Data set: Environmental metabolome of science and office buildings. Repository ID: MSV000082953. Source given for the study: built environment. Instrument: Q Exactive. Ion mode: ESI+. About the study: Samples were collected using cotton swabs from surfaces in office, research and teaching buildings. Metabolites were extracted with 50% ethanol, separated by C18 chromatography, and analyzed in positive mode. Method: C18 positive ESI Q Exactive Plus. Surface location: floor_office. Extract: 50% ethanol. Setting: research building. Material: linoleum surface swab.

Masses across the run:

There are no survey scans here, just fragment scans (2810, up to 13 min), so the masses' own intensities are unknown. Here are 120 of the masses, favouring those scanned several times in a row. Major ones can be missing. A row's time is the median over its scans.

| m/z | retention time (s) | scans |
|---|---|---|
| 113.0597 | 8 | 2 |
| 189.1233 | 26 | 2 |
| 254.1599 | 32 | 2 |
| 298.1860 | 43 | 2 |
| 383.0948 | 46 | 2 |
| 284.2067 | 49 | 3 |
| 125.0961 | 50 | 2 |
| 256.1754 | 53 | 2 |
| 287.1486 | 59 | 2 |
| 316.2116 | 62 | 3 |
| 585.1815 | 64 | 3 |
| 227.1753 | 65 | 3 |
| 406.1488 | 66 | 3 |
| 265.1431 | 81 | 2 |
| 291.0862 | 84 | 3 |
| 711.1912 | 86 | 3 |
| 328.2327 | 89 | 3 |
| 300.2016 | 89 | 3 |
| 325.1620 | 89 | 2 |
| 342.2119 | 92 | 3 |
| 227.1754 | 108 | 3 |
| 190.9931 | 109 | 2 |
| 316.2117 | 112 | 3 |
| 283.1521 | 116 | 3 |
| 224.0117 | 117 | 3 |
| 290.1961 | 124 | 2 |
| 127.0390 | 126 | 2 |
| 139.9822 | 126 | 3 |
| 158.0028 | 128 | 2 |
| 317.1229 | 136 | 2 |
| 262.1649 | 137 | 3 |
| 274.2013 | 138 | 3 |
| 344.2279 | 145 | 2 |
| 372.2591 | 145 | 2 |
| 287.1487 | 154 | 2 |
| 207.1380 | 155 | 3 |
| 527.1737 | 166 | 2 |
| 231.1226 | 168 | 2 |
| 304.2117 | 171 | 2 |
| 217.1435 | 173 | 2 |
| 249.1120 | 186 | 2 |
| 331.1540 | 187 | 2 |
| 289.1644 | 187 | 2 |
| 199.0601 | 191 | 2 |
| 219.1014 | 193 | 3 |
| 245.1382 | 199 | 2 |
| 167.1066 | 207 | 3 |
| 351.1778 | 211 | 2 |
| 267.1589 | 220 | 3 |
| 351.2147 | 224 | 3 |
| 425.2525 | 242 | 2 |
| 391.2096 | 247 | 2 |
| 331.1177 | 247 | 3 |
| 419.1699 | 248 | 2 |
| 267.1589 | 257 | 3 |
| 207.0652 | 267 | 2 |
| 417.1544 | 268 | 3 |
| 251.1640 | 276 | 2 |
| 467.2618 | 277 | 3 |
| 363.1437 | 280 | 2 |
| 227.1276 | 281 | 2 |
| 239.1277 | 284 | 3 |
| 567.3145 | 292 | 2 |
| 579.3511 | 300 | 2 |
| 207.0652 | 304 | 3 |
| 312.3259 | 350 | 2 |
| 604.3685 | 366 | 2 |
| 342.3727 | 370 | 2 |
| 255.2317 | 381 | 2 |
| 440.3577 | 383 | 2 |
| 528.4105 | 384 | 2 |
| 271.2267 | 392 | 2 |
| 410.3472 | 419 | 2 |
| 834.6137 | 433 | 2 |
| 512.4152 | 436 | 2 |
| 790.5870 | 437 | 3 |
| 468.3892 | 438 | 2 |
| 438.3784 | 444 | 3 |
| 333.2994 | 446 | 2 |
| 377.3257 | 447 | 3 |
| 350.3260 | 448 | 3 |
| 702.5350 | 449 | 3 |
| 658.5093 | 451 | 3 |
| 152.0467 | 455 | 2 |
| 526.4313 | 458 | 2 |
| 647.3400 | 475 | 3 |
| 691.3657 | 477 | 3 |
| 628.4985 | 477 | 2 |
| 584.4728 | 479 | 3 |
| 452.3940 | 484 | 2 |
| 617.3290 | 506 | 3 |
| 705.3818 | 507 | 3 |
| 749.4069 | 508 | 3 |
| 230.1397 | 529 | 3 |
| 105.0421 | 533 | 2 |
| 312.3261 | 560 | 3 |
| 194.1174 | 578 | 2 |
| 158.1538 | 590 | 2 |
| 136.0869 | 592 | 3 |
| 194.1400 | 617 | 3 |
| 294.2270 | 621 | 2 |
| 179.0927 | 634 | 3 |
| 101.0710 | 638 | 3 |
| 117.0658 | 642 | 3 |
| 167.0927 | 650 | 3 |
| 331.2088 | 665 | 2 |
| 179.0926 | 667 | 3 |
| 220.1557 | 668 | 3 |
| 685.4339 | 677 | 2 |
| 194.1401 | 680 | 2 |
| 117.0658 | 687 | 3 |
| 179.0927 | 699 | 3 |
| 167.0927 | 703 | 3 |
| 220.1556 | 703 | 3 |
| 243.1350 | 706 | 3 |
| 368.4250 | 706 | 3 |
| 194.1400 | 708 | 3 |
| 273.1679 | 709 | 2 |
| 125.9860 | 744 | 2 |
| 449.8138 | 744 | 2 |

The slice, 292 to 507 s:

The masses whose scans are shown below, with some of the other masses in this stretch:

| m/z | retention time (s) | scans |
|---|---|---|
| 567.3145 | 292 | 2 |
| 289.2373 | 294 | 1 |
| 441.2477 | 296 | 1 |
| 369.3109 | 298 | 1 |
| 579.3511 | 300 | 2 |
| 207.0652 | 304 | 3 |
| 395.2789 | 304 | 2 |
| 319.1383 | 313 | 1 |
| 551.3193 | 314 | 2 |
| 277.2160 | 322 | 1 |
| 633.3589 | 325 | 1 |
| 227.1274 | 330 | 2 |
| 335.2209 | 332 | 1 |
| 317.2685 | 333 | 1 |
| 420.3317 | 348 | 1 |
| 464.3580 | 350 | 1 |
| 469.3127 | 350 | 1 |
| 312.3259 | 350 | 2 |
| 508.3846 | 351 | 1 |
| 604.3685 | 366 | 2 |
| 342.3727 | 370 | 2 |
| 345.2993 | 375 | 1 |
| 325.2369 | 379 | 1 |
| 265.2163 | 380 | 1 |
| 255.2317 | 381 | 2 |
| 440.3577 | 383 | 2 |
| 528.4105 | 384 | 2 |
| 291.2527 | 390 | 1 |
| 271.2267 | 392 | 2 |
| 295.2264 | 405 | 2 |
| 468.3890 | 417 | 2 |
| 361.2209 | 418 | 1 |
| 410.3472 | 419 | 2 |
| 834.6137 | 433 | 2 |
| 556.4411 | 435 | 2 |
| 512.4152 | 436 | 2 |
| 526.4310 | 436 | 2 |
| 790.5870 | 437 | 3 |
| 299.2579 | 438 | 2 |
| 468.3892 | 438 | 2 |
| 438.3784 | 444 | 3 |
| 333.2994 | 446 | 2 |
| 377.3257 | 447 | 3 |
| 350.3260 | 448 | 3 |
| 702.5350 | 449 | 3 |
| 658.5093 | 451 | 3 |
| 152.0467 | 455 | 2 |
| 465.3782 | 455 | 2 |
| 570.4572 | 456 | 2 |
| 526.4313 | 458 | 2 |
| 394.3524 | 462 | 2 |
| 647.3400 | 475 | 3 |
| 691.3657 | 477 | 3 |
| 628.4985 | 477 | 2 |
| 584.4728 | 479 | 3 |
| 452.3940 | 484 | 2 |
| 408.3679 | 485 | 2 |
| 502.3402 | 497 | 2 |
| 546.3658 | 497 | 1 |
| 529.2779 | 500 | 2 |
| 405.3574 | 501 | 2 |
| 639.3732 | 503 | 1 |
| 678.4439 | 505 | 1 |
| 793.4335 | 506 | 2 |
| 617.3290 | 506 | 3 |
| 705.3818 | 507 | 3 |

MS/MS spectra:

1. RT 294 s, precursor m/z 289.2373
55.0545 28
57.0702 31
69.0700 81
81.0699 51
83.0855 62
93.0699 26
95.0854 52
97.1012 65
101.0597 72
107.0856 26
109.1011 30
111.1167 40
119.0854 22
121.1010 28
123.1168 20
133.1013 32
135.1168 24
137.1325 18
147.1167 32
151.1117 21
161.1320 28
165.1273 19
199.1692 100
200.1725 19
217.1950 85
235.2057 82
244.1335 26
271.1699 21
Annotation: Ion C16H33O4+, likely [M+H]+ of C16H32O4; structure open. Likely class: Fatty Acyls.
Ranked candidates for C16H32O4 [M+H]+: 10,16-dihydroxyhexadecanoic acid, O=C(O)CCCCCCCCC(O)CCCCCCO 0.13; 9,16-dihydroxy-palmitic acid, O=C(O)CCCCCCCC(O)CCCCCCCO 0.05; 11,16-dihydroxyhexadecanoic acid, O=C(O)CCCCCCCCCC(O)CCCCCO 0.03; none of these 0.79
Peaks: 55.0545 = C4H7+; 57.0702 = C4H9+; 69.0700 = C5H9+; 81.0699 = C6H9+; 83.0855 = C6H11+; 93.0699 = C7H9+; 95.0854 = C7H11+; 97.1012 = C7H13+ loss of C9H20O4; 101.0597 = C5H9O2+ loss of C11H24O2; 107.0856 = C8H11+; 109.1011 = C8H13+; 111.1167 = C8H15+ loss of C8H18O4; 119.0854 = C9H11+; 121.1010 = C9H13+; 123.1168 = C9H15+; 133.1013 = C10H13+; 135.1168 = C10H15+; 137.1325 = C10H17+; 147.1167 = C11H15+; 151.1117 = C10H15O+; 199.1692 = C12H23O2+ loss of C4H10O2; 217.1950 = C16H25+; 235.2057 = C16H27O+ loss of 3 H2O

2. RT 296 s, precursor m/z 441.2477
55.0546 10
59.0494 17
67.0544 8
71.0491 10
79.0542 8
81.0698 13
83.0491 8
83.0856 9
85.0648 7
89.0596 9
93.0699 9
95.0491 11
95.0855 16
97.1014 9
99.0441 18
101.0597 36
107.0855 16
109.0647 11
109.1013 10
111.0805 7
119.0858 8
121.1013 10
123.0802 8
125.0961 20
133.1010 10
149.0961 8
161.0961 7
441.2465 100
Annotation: The ion is best explained as C23H37O8+.
Peaks: 55.0546 = C4H7+; 59.0494 = C3H7O+; 67.0544 = C5H7+; 71.0491 = C4H7O+; 79.0542 = C6H7+; 81.0698 = C6H9+; 83.0491 = C5H7O+; 83.0856 = C6H11+; 85.0648 = C5H9O+; 89.0596 = C4H9O2+; 93.0699 = C7H9+; 95.0491 = C6H7O+; 95.0855 = C7H11+; 97.1014 = C7H13+; 99.0441 = C5H7O2+; 101.0597 = C5H9O2+; 107.0855 = C8H11+; 109.0647 = C7H9O+; 109.1013 = C8H13+; 111.0805 = C7H11O+; 119.0858 = C9H11+; 121.1013 = C9H13+; 123.0802 = C8H11O+; 125.0961 = C8H13O+; 133.1010 = C10H13+; 149.0961 = C10H13O+; 161.0961 = C11H13O+; 441.2465 = C23H37O8+ precursor

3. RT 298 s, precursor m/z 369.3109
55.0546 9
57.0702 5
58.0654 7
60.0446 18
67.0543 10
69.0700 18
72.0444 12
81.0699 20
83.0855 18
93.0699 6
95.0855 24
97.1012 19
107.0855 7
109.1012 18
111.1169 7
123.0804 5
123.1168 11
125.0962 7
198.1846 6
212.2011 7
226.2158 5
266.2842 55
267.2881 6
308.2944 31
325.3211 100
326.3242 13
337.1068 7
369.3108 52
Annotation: Best ion formula, uncertain: C21H41N2O3+.
Peaks: 55.0546 = C4H7+; 57.0702 = C4H9+; 58.0654 = C3H8N+; 60.0446 = C2H6NO+; 67.0543 = C5H7+; 69.0700 = C5H9+; 72.0444 = C3H6NO+; 81.0699 = C6H9+; 83.0855 = C6H11+; 93.0699 = C7H9+; 95.0855 = C7H11+; 97.1012 = C7H13+; 107.0855 = C8H11+; 109.1012 = C8H13+; 111.1169 = C8H15+; 123.0804 = C8H11O+; 123.1168 = C9H15+; 125.0962 = C8H13O+; 198.1846 = C12H24NO+ loss of C9H17NO2; 212.2011 = C13H26NO+ loss of C8H15NO2; 226.2158 = C14H28NO+ loss of C7H13NO2; 266.2842 = C18H36N+ loss of C3H5NO3; 308.2944 = C20H38NO+ loss of CH3NO2; 325.3211 = C20H41N2O+ loss of CO2; 369.3108 = C21H41N2O3+ precursor

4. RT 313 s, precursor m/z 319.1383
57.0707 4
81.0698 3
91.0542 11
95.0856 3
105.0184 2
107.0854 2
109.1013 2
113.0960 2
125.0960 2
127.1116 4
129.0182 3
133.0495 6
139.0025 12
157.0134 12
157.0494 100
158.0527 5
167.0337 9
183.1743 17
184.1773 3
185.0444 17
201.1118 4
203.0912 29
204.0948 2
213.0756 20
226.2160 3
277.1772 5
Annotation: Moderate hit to Acetyltriethyl citrate, CCOC(=O)CC(CC(=O)OCC)(OC(C)=O)C(=O)OCC; C14H22O8 as [M+H]+. The formula is firmer than the structure. (Organic acids and derivatives > Carboxylic acids and derivatives).
Peaks: 157.0134 = C6H5O5+ loss of C8H18O3; 157.0494 = C7H9O4+ loss of C7H14O4; 167.0337 = C8H7O4+; 185.0444 = C8H9O5+ loss of C6H14O3; 203.0912 = C9H15O5+ loss of C5H8O3; 213.0756 = C10H13O5+ loss of C4H10O3

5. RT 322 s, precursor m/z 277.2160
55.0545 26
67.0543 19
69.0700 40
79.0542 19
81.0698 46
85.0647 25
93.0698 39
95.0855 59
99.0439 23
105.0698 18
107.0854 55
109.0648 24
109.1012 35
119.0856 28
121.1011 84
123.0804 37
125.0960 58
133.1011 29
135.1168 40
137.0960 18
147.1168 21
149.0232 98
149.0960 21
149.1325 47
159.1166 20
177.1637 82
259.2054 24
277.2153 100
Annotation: Ion formula C18H29O2+; adduct and structure open.
Peaks: 55.0545 = C4H7+; 67.0543 = C5H7+; 69.0700 = C5H9+; 79.0542 = C6H7+ loss of C12H22O2; 81.0698 = C6H9+ loss of C12H20O2; 85.0647 = C5H9O+ loss of C13H20O; 93.0698 = C7H9+ loss of C11H20O2; 95.0855 = C7H11+ loss of C11H18O2; 99.0439 = C5H7O2+ loss of C13H22; 105.0698 = C8H9+ loss of C10H20O2; 107.0854 = C8H11+ loss of C10H18O2; 109.0648 = C7H9O+ loss of C11H20O; 109.1012 = C8H13+ loss of C10H16O2; 119.0856 = C9H11+ loss of C9H18O2; 121.1011 = C9H13+ loss of C9H16O2; 123.0804 = C8H11O+ loss of C10H18O; 125.0960 = C8H13O+ loss of C10H16O; 133.1011 = C10H13+ loss of C8H16O2; 135.1168 = C10H15+ loss of C8H14O2; 137.0960 = C9H13O+ loss of C9H16O; 147.1168 = C11H15+ loss of C7H14O2; 149.0960 = C10H13O+ loss of C8H16O; 149.1325 = C11H17+ loss of C7H12O2; 159.1166 = C12H15+ loss of C6H14O2; 177.1637 = C13H21+ loss of C5H8O2; 259.2054 = C18H27O+ loss of H2O; 277.2153 = C18H29O2+ precursor

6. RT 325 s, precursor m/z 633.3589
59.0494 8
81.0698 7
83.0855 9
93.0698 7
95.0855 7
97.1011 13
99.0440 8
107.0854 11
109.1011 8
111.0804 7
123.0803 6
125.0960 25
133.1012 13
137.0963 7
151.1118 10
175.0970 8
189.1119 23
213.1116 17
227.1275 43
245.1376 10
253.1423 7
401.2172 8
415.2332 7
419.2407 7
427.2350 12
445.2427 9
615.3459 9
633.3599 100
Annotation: Ion formula C30H53N2O12+; adduct and structure open. Another ion of the same compound would help confirm this.
Peaks: 59.0494 = C3H7O+; 81.0698 = C6H9+; 83.0855 = C6H11+; 93.0698 = C7H9+; 95.0855 = C7H11+; 97.1011 = C7H13+; 99.0440 = C5H7O2+; 107.0854 = C8H11+; 109.1011 = C8H13+; 111.0804 = C7H11O+; 123.0803 = C8H11O+; 125.0960 = C8H13O+; 133.1012 = C10H13+; 137.0963 = C9H13O+; 151.1118 = C10H15O+; 175.0970 = C8H15O4+; 189.1119 = C9H17O4+; 213.1116 = C11H17O4+; 227.1275 = C12H19O4+; 245.1376 = C12H21O5+; 253.1423 = C14H21O4+; 401.2172 = C20H33O8+; 415.2332 = C21H35O8+; 445.2427 = C22H37O9+ loss of C8H16N2O3; 633.3599 = C30H53N2O12+ precursor

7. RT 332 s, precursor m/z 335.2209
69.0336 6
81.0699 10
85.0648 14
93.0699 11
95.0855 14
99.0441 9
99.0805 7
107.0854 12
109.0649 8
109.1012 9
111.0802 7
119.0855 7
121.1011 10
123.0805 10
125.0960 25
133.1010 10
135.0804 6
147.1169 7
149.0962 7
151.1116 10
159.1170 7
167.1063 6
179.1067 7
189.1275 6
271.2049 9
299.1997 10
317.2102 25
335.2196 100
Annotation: Ion formula C20H31O4+; adduct and structure open.
Peaks: 69.0336 = C4H5O+; 81.0699 = C6H9+; 85.0648 = C5H9O+; 93.0699 = C7H9+; 95.0855 = C7H11+; 99.0441 = C5H7O2+; 99.0805 = C6H11O+; 107.0854 = C8H11+; 109.0649 = C7H9O+; 109.1012 = C8H13+; 111.0802 = C7H11O+; 119.0855 = C9H11+; 121.1011 = C9H13+; 123.0805 = C8H11O+; 125.0960 = C8H13O+; 133.1010 = C10H13+; 135.0804 = C9H11O+; 147.1169 = C11H15+ loss of C9H16O4; 149.0962 = C10H13O+ loss of C10H18O3; 151.1116 = C10H15O+ loss of C10H16O3; 159.1170 = C12H15+ loss of C8H16O4; 167.1063 = C10H15O2+ loss of C10H16O2; 179.1067 = C11H15O2+ loss of C9H16O2; 189.1275 = C13H17O+ loss of C7H14O3; 271.2049 = C19H27O+ loss of CH2O2 + H2O; 299.1997 = C20H27O2+ loss of 2 H2O; 317.2102 = C20H29O3+ loss of H2O; 335.2196 = C20H31O4+ precursor

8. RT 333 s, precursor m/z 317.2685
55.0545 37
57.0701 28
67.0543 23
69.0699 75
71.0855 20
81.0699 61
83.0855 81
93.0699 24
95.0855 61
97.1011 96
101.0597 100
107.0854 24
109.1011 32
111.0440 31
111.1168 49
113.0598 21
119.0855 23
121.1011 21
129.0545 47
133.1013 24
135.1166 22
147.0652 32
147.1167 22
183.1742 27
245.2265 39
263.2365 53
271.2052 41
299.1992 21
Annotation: Likely 9,10-Dihydroxystearic acid, CCCCCCCCC(O)C(O)CCCCCCCC(=O)O or a close isomer (C18H36O4, [M+H]+). Likely class: Fatty Acyls.
Peaks: 55.0545 = C4H7+; 57.0701 = C4H9+; 67.0543 = C5H7+; 69.0699 = C5H9+; 71.0855 = C5H11+; 81.0699 = C6H9+; 83.0855 = C6H11+; 93.0699 = C7H9+; 95.0855 = C7H11+; 97.1011 = C7H13+; 101.0597 = C5H9O2+; 107.0854 = C8H11+; 109.1011 = C8H13+; 111.0440 = C6H7O2+; 111.1168 = C8H15+; 113.0598 = C6H9O2+; 119.0855 = C9H11+; 121.1011 = C9H13+; 129.0545 = C6H9O3+; 133.1013 = C10H13+; 135.1166 = C10H15+; 147.0652 = C6H11O4+ loss of C12H26; 147.1167 = C11H15+; 183.1742 = C12H23O+ loss of C6H14O3; 245.2265 = C18H29+; 263.2365 = C18H31O+ loss of 3 H2O

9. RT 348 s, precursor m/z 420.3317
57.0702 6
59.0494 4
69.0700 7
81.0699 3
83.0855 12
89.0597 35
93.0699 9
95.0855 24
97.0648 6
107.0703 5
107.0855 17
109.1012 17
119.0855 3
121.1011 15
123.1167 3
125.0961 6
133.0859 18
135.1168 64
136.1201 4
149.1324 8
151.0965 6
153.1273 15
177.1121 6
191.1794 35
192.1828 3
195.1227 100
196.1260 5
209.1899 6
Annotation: Ion C22H46NO6+, likely [M+NH4]+ of C22H42O6; structure open.
Peaks: 57.0702 = C4H9+; 69.0700 = C5H9+; 83.0855 = C6H11+; 93.0699 = C7H9+; 95.0855 = C7H11+; 97.0648 = C6H9O+; 107.0703 = C4H11O3+; 107.0855 = C8H11+; 109.1012 = C8H13+; 121.1011 = C9H13+; 125.0961 = C8H13O+; 135.1168 = C10H15+; 149.1324 = C11H17+; 151.0965 = C6H15O4+; 153.1273 = C10H17O+; 191.1794 = C14H23+; 195.1227 = C8H19O5+; 209.1899 = C14H25O+

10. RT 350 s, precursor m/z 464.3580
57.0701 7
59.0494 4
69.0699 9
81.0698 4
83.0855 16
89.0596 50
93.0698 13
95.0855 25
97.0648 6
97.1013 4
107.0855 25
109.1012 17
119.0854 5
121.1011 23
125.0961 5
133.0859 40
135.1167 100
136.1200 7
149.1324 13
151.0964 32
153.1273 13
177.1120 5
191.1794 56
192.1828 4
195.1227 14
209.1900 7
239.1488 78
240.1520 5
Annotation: Best ion formula, uncertain: C24H50NO7+. Another ion of the same compound would help confirm this.
Peaks: 57.0701 = C4H9+; 59.0494 = C3H7O+; 69.0699 = C5H9+; 81.0698 = C6H9+; 83.0855 = C6H11+; 93.0698 = C7H9+; 95.0855 = C7H11+; 97.0648 = C6H9O+; 107.0855 = C8H11+; 109.1012 = C8H13+; 119.0854 = C9H11+; 121.1011 = C9H13+; 125.0961 = C8H13O+; 135.1167 = C10H15+; 149.1324 = C11H17+; 151.0964 = C6H15O4+; 153.1273 = C10H17O+; 191.1794 = C14H23+; 195.1227 = C8H19O5+; 209.1900 = C14H25O+; 239.1488 = C10H23O6+

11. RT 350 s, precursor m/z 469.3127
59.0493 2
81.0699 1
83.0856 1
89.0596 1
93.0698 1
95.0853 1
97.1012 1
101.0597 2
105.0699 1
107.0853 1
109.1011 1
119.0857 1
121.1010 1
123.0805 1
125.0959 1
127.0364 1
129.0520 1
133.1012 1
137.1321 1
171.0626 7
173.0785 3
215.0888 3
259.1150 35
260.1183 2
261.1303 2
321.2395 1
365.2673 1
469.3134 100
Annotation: Ranked ion formulas (unconfirmed): C24H46NaO7+, score 0.10.

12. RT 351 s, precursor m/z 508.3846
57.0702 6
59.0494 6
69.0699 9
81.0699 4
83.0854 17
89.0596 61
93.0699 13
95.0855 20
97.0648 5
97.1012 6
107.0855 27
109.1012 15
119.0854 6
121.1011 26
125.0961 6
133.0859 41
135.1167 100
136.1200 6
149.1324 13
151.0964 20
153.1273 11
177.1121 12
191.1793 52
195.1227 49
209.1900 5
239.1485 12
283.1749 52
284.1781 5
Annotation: Ion C26H54NO8+, likely [M+NH4]+ of C26H50O8; structure open.
Peaks: 57.0702 = C4H9+; 59.0494 = C3H7O+; 69.0699 = C5H9+; 81.0699 = C6H9+; 83.0854 = C6H11+; 89.0596 = C4H9O2+; 93.0699 = C7H9+; 95.0855 = C7H11+; 97.0648 = C6H9O+; 97.1012 = C7H13+; 107.0855 = C8H11+; 109.1012 = C8H13+; 119.0854 = C9H11+; 121.1011 = C9H13+; 125.0961 = C8H13O+; 133.0859 = C6H13O3+; 135.1167 = C10H15+; 149.1324 = C11H17+; 151.0964 = C6H15O4+; 153.1273 = C10H17O+; 177.1121 = C8H17O4+; 191.1793 = C14H23+; 195.1227 = C8H19O5+; 209.1900 = C14H25O+; 239.1485 = C10H23O6+; 283.1749 = C12H27O7+

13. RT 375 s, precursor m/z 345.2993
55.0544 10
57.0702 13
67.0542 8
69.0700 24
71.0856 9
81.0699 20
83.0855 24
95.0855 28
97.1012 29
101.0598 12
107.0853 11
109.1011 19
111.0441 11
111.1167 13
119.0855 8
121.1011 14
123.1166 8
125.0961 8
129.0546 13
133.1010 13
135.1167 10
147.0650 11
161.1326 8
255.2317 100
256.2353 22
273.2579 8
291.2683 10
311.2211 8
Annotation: Ion C20H41O4+, likely [M+H]+ of C20H40O4; structure open. Likely class: Fatty Acyls.
Peaks: 55.0544 = C4H7+; 57.0702 = C4H9+; 67.0542 = C5H7+; 69.0700 = C5H9+; 71.0856 = C5H11+; 81.0699 = C6H9+; 83.0855 = C6H11+; 95.0855 = C7H11+; 97.1012 = C7H13+; 101.0598 = C5H9O2+; 107.0853 = C8H11+; 109.1011 = C8H13+; 111.0441 = C6H7O2+; 111.1167 = C8H15+; 119.0855 = C9H11+; 121.1011 = C9H13+; 123.1166 = C9H15+; 125.0961 = C8H13O+; 129.0546 = C6H9O3+; 133.1010 = C10H13+; 135.1167 = C10H15+; 147.0650 = C6H11O4+ loss of C14H30; 161.1326 = C12H17+; 255.2317 = C16H31O2+ loss of C4H10O2; 273.2579 = C20H33+; 291.2683 = C20H35O+ loss of 3 H2O

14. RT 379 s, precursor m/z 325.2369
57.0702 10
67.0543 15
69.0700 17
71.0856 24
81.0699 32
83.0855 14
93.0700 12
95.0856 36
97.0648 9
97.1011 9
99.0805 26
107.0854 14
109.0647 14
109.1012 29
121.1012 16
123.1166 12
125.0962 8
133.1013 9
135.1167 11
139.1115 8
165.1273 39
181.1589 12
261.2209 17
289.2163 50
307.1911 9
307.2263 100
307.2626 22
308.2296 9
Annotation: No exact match. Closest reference: 8-hydroxy-8-(3-octyloxiran-2-yl)octanoic acid, CCCCCCCCC1OC1C(O)CCCCCCC(=O)O ([M+H-H2O]+ 297.2424), shifted by +27.9949 (+CO). That gives C19H33O4+. The link is tentative.
Peaks: 57.0702 = C4H9+; 67.0543 = C5H7+; 69.0700 = C5H9+; 71.0856 = C5H11+; 81.0699 = C6H9+; 83.0855 = C6H11+; 93.0700 = C7H9+; 95.0856 = C7H11+; 97.0648 = C6H9O+; 97.1011 = C7H13+; 99.0805 = C6H11O+; 107.0854 = C8H11+; 109.0647 = C7H9O+; 109.1012 = C8H13+; 121.1012 = C9H13+; 123.1166 = C9H15+; 125.0962 = C8H13O+; 135.1167 = C10H15+ loss of C9H18O4; 165.1273 = C11H17O+ loss of C8H16O3; 261.2209 = C18H29O+ loss of CH2O2 + H2O; 289.2163 = C19H29O2+ loss of 2 H2O; 307.2263 = C19H31O3+ loss of H2O

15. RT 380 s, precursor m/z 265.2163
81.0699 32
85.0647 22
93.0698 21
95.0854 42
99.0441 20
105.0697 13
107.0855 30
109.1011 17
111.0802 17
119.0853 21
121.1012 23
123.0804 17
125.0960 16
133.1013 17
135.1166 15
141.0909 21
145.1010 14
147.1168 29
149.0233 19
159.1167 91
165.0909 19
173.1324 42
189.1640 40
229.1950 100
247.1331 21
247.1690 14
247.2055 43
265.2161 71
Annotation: Ion formula C17H29O2+; adduct and structure open.
Peaks: 81.0699 = C6H9+ loss of C11H20O2; 85.0647 = C5H9O+ loss of C12H20O; 93.0698 = C7H9+ loss of C10H20O2; 95.0854 = C7H11+ loss of C10H18O2; 99.0441 = C5H7O2+ loss of C12H22; 105.0697 = C8H9+ loss of C9H20O2; 107.0855 = C8H11+ loss of C9H18O2; 109.1011 = C8H13+ loss of C9H16O2; 111.0802 = C7H11O+ loss of C10H18O; 119.0853 = C9H11+ loss of C8H18O2; 121.1012 = C9H13+ loss of C8H16O2; 123.0804 = C8H11O+ loss of C9H18O; 125.0960 = C8H13O+ loss of C9H16O; 133.1013 = C10H13+ loss of C7H16O2; 135.1166 = C10H15+ loss of C7H14O2; 141.0909 = C8H13O2+ loss of C9H16; 145.1010 = C11H13+; 147.1168 = C11H15+ loss of C6H14O2; 165.0909 = C10H13O2+ loss of C7H16; 189.1640 = C14H21+ loss of C3H8O2; 229.1950 = C17H25+ loss of 2 H2O; 247.2055 = C17H27O+ loss of H2O; 265.2161 = C17H29O2+ precursor

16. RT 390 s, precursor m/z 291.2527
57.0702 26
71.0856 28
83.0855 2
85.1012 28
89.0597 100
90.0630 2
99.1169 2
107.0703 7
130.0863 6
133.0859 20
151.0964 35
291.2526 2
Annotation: Ion formula C16H35O4+; adduct and structure open. Likely class: Organooxygen compounds.
Peaks: 57.0702 = C4H9+; 71.0856 = C5H11+; 85.1012 = C6H13+; 107.0703 = C4H11O3+ loss of C12H24O; 151.0964 = C6H15O4+ loss of C10H20; 291.2526 = C16H35O4+ precursor

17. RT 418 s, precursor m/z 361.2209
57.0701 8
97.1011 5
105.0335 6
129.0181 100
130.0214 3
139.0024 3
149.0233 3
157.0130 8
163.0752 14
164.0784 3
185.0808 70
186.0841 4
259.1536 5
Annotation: [M+H]+ of C18H32O7, probably Tributyl citrate, CCCCOC(=O)CC(O)(CC(=O)OCCCC)C(=O)OCCCC. Likely class: Carboxylic acids and derivatives.
Ranked candidates for C18H32O7 [M+H]+: Tributyl citrate, CCCCOC(=O)CC(O)(CC(=O)OCCCC)C(=O)OCCCC 0.80; tris(2-methylpropyl) 2-hydroxypropane-1,2,3-tricarboxylate, CC(C)COC(=O)CC(O)(CC(=O)OCC(C)C)C(=O)OCC(C)C 0.05; none of these 0.15
Peaks: 57.0701 = C4H9+ (piece *CCCC); 97.1011 = C7H13+; 105.0335 = C7H5O+; 129.0181 = C5H5O4+; 157.0130 = C6H5O5+; 163.0752 = C10H11O2+; 185.0808 = C9H13O4+ loss of C9H20O3; 259.1536 = C13H23O5+ loss of C5H10O2

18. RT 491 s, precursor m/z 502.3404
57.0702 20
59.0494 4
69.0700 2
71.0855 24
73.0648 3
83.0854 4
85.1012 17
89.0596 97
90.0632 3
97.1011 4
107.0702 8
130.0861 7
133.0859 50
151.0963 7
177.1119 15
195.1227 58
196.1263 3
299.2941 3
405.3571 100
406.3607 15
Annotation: [M+NH4]+ of C23H48O8S; a weak lead is CCCCCCCCCCCCCCCOCCOCCOCCOCCOS(=O)(=O)O or something close to it. Likely class: Organic sulfuric acids and derivatives.
Peaks: 57.0702 = C4H9+; 59.0494 = C3H7O+; 71.0855 = C5H11+; 85.1012 = C6H13+; 89.0596 = C4H9O2+; 107.0702 = C4H11O3+; 133.0859 = C6H13O3+; 151.0963 = C6H15O4+; 177.1119 = C8H17O4+; 195.1227 = C8H19O5+; 405.3571 = C23H49O5+ loss of H3NO3S

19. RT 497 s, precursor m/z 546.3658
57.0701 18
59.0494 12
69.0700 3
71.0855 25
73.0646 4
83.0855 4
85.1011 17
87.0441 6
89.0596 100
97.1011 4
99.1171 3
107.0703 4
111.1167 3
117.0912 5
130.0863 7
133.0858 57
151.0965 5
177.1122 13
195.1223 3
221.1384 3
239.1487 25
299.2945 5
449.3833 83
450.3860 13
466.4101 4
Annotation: Ion C25H56NO9S+, likely [M+NH4]+ of C25H52O9S; structure open. Likely class: Organic sulfuric acids and derivatives.
Ranked candidates for C25H52O9S [M+NH4]+: CCCCCCCCCCCCCCCOCCOCCOCCOCCOCCOS(=O)(=O)O 0.47; none of these 0.53
Peaks: 57.0701 = C4H9+; 59.0494 = C3H7O+; 71.0855 = C5H11+; 73.0646 = C4H9O+; 85.1011 = C6H13+; 87.0441 = C4H7O2+; 89.0596 = C4H9O2+; 97.1011 = C7H13+; 117.0912 = C6H13O2+; 133.0858 = C6H13O3+; 151.0965 = C6H15O4+; 177.1122 = C8H17O4+; 239.1487 = C10H23O6+; 299.2945 = C19H39O2+; 449.3833 = C25H53O6+ loss of H3NO3S

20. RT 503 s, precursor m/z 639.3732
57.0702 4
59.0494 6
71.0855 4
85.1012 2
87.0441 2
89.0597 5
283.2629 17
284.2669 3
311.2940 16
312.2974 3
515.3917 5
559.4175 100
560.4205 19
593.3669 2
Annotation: Best ion formula, uncertain: C29H60NaO11S+.
Ranked candidates for C29H60O11S [M+Na]+: CCCCCCCCCCCCCCCOCCOCCOCCOCCOCCOCCOCCOS(=O)(=O)O (in silico) 0.14; CCCCCCCCCCCCCCCCOCCOCCOCCOCCOCCOCC(O)COS(=O)(=O)O (in silico) 0.03; none of these 0.83
Peaks: 59.0494 = C3H7O+; 71.0855 = C5H11+; 89.0597 = C4H9O2+; 283.2629 = C18H35O2+; 311.2940 = C20H39O2+; 515.3917 = C27H56NaO7+ loss of C2H4O4S; 559.4175 = C29H60NaO8+ loss of SO3

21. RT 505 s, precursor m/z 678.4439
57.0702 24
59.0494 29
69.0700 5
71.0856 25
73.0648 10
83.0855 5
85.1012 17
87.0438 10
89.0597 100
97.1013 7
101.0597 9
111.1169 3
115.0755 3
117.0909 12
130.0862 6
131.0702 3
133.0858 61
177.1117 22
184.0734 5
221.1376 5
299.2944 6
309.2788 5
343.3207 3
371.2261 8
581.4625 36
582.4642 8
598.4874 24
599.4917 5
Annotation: Ion C31H68NO12S+, likely [M+NH4]+ of C31H64O12S; structure open.
Ranked candidates for C31H64O12S [M+NH4]+: CCCCCCCCCCCCCCCOCCOCCOCCOCCOCCOCCOCCOCCOS(=O)(=O)O (in silico) 0.15; none of these 0.85
Peaks: 57.0702 = C4H9+; 59.0494 = C3H7O+; 69.0700 = C5H9+; 71.0856 = C5H11+; 73.0648 = C4H9O+; 83.0855 = C6H11+; 85.1012 = C6H13+; 87.0438 = C4H7O2+; 89.0597 = C4H9O2+; 97.1013 = C7H13+; 101.0597 = C5H9O2+; 117.0909 = C6H13O2+; 133.0858 = C6H13O3+; 177.1117 = C8H17O4+; 221.1376 = C10H21O5+; 299.2944 = C19H39O2+; 309.2788 = C20H37O2+; 371.2261 = C20H35O4S+; 581.4625 = C31H65O9+ loss of H3NO3S

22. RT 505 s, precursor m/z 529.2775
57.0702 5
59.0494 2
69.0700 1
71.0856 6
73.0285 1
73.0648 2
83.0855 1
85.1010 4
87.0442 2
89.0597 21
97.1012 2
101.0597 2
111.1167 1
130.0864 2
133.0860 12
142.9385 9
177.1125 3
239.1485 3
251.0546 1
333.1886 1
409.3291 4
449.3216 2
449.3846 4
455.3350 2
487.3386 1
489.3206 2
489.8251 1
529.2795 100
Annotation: This mass peaks at the same time as that of scan 18, and the two masses fit one molecule, C23H48O8S, as [M+NH4]+ there and [M+2Na-H]+ here. From this scan alone: Fragments with one fitting formula: 133.0860 C6H13O3+, 130.0864 C6H12NO2+, 101.0597 C5H9O2+, 97.1012 C7H13+, 89.0597 C4H9O2+, 87.0442 C4H7O2+, 85.1010 C6H13+, 73.0648 C4H9O+, 71.0856 C5H11+, 59.0494 C3H7O+, 57.0702 C4H9+. Possible markers: 133.0860 (polyethylene glycol unit), 89.0597 (polyethylene glycol unit).

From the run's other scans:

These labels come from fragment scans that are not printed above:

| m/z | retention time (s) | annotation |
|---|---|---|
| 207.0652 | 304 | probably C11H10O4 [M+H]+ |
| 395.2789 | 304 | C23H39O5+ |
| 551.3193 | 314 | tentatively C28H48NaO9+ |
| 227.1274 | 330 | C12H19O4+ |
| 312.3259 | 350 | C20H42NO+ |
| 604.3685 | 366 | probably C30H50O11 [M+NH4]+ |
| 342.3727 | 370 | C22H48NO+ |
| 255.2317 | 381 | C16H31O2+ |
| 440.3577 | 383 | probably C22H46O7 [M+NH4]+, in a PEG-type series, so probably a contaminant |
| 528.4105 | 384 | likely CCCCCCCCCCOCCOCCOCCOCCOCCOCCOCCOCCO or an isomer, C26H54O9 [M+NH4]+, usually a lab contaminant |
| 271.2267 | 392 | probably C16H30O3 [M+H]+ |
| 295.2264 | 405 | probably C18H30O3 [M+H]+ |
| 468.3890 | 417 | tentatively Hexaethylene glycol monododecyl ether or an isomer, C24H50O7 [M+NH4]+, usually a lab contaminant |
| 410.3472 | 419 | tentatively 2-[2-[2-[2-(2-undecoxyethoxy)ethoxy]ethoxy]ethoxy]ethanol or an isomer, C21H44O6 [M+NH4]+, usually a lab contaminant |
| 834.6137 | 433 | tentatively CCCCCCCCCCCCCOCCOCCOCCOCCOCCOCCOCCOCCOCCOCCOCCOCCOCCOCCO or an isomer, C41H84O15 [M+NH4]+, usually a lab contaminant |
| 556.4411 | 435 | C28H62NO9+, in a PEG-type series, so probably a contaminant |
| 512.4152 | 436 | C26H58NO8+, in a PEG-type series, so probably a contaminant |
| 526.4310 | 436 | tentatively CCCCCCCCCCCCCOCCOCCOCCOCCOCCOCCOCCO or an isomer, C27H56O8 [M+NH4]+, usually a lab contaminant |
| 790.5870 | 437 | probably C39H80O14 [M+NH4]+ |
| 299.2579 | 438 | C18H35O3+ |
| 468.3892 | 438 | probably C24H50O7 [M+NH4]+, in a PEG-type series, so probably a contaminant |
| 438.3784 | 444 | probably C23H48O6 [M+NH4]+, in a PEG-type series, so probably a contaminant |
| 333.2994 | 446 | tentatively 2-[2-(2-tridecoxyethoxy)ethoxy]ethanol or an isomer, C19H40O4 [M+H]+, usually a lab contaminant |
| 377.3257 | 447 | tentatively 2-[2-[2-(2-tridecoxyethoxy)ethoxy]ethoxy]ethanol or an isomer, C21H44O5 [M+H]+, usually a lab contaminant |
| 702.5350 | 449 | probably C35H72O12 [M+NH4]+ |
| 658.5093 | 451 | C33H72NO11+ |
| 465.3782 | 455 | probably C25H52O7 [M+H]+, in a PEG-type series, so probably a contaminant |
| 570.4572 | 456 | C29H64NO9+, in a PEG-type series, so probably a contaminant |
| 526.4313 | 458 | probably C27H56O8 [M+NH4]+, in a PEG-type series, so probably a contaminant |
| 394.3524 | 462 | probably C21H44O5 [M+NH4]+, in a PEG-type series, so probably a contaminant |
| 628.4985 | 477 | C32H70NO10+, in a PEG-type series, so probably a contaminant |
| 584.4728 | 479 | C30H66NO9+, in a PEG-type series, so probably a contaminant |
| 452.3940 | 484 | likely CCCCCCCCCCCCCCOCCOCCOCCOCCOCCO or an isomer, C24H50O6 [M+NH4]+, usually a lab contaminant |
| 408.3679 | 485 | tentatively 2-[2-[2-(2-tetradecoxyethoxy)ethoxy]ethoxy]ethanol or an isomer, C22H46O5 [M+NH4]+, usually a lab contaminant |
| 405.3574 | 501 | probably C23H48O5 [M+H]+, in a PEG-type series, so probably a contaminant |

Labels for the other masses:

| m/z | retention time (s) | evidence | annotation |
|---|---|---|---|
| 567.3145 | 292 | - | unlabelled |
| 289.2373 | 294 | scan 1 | probably C16H32O4 [M+H]+ |
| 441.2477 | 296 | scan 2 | C23H37O8+ |
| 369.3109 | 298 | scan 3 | tentatively C21H41N2O3+ |
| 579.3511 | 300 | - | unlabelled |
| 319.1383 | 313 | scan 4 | tentatively Acetyltriethyl citrate or an isomer, C14H22O8 [M+H]+, usually a lab contaminant |
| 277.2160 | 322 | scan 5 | C18H29O2+ |
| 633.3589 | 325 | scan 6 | probably C30H53N2O12+ |
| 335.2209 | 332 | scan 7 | C20H31O4+ |
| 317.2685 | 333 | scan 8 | likely 9,10-Dihydroxystearic acid or an isomer, C18H36O4 [M+H]+ |
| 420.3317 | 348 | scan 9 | probably C22H42O6 [M+NH4]+, in a PEG-type series, so probably a contaminant |
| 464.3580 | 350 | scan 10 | tentatively C24H50NO7+, in a PEG-type series, so probably a contaminant |
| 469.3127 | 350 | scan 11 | unlabelled |
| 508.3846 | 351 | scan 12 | probably C26H50O8 [M+NH4]+, in a PEG-type series, so probably a contaminant |
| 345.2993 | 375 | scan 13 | probably C20H40O4 [M+H]+ |
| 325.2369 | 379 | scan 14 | C19H33O4+ |
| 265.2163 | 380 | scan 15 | C17H29O2+ |
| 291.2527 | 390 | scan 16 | C16H35O4+, in a PEG-type series, so probably a contaminant |
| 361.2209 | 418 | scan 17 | likely Tributyl citrate, C18H32O7 [M+H]+, usually a lab contaminant |
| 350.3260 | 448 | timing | probably [M+NH4]+ of the molecule that gives 333.2994 (tentatively 2-[2-(2-tridecoxyethoxy)ethoxy]ethanol or an isomer), usually a lab contaminant |
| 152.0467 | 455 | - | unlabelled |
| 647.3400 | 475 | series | probably a PEG-type polymer or detergent, in a series with steps of C2H4O |
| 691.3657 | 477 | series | probably a PEG-type polymer or detergent, in a series with steps of C2H4O |
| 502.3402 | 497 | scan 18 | tentatively CCCCCCCCCCCCCCCOCCOCCOCCOCCOS(=O)(=O)O or an isomer, C23H48O8S [M+NH4]+, usually a lab contaminant |
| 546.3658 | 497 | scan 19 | probably C25H52O9S [M+NH4]+ |
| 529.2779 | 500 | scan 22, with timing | probably [M+2Na-H]+ of the molecule that gives 502.3402 (tentatively CCCCCCCCCCCCCCCOCCOCCOCCOCCOS(=O)(=O)O or an isomer), usually a lab contaminant |
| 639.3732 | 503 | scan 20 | tentatively C29H60NaO11S+ |
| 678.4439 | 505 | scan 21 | probably C31H64O12S [M+NH4]+ |
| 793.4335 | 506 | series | probably a PEG-type polymer or detergent, in a series with steps of C2H4O |
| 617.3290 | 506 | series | probably a PEG-type polymer or detergent, in a series with steps of C2H4O |
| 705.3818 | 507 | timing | probably [M+2Na-H]+ of the molecule that gives 678.4439 (C31H64O12S) |

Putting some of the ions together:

- At 446 s, 2 masses probably come from one molecule, tentatively 2-[2-(2-tridecoxyethoxy)ethoxy]ethanol or an isomer (C19H40O4), usually a lab contaminant: 333.2994 [M+H]+ and 350.3260 [M+NH4]+.
- At 497 s, 2 masses probably come from one molecule, tentatively CCCCCCCCCCCCCCCOCCOCCOCCOCCOS(=O)(=O)O or an isomer (C23H48O8S), usually a lab contaminant: 502.3402 [M+NH4]+ and 529.2779 [M+2Na-H]+.
- At 505 s, 2 masses probably come from one molecule, C31H64O12S: 678.4439 [M+NH4]+ and 705.3818 [M+2Na-H]+.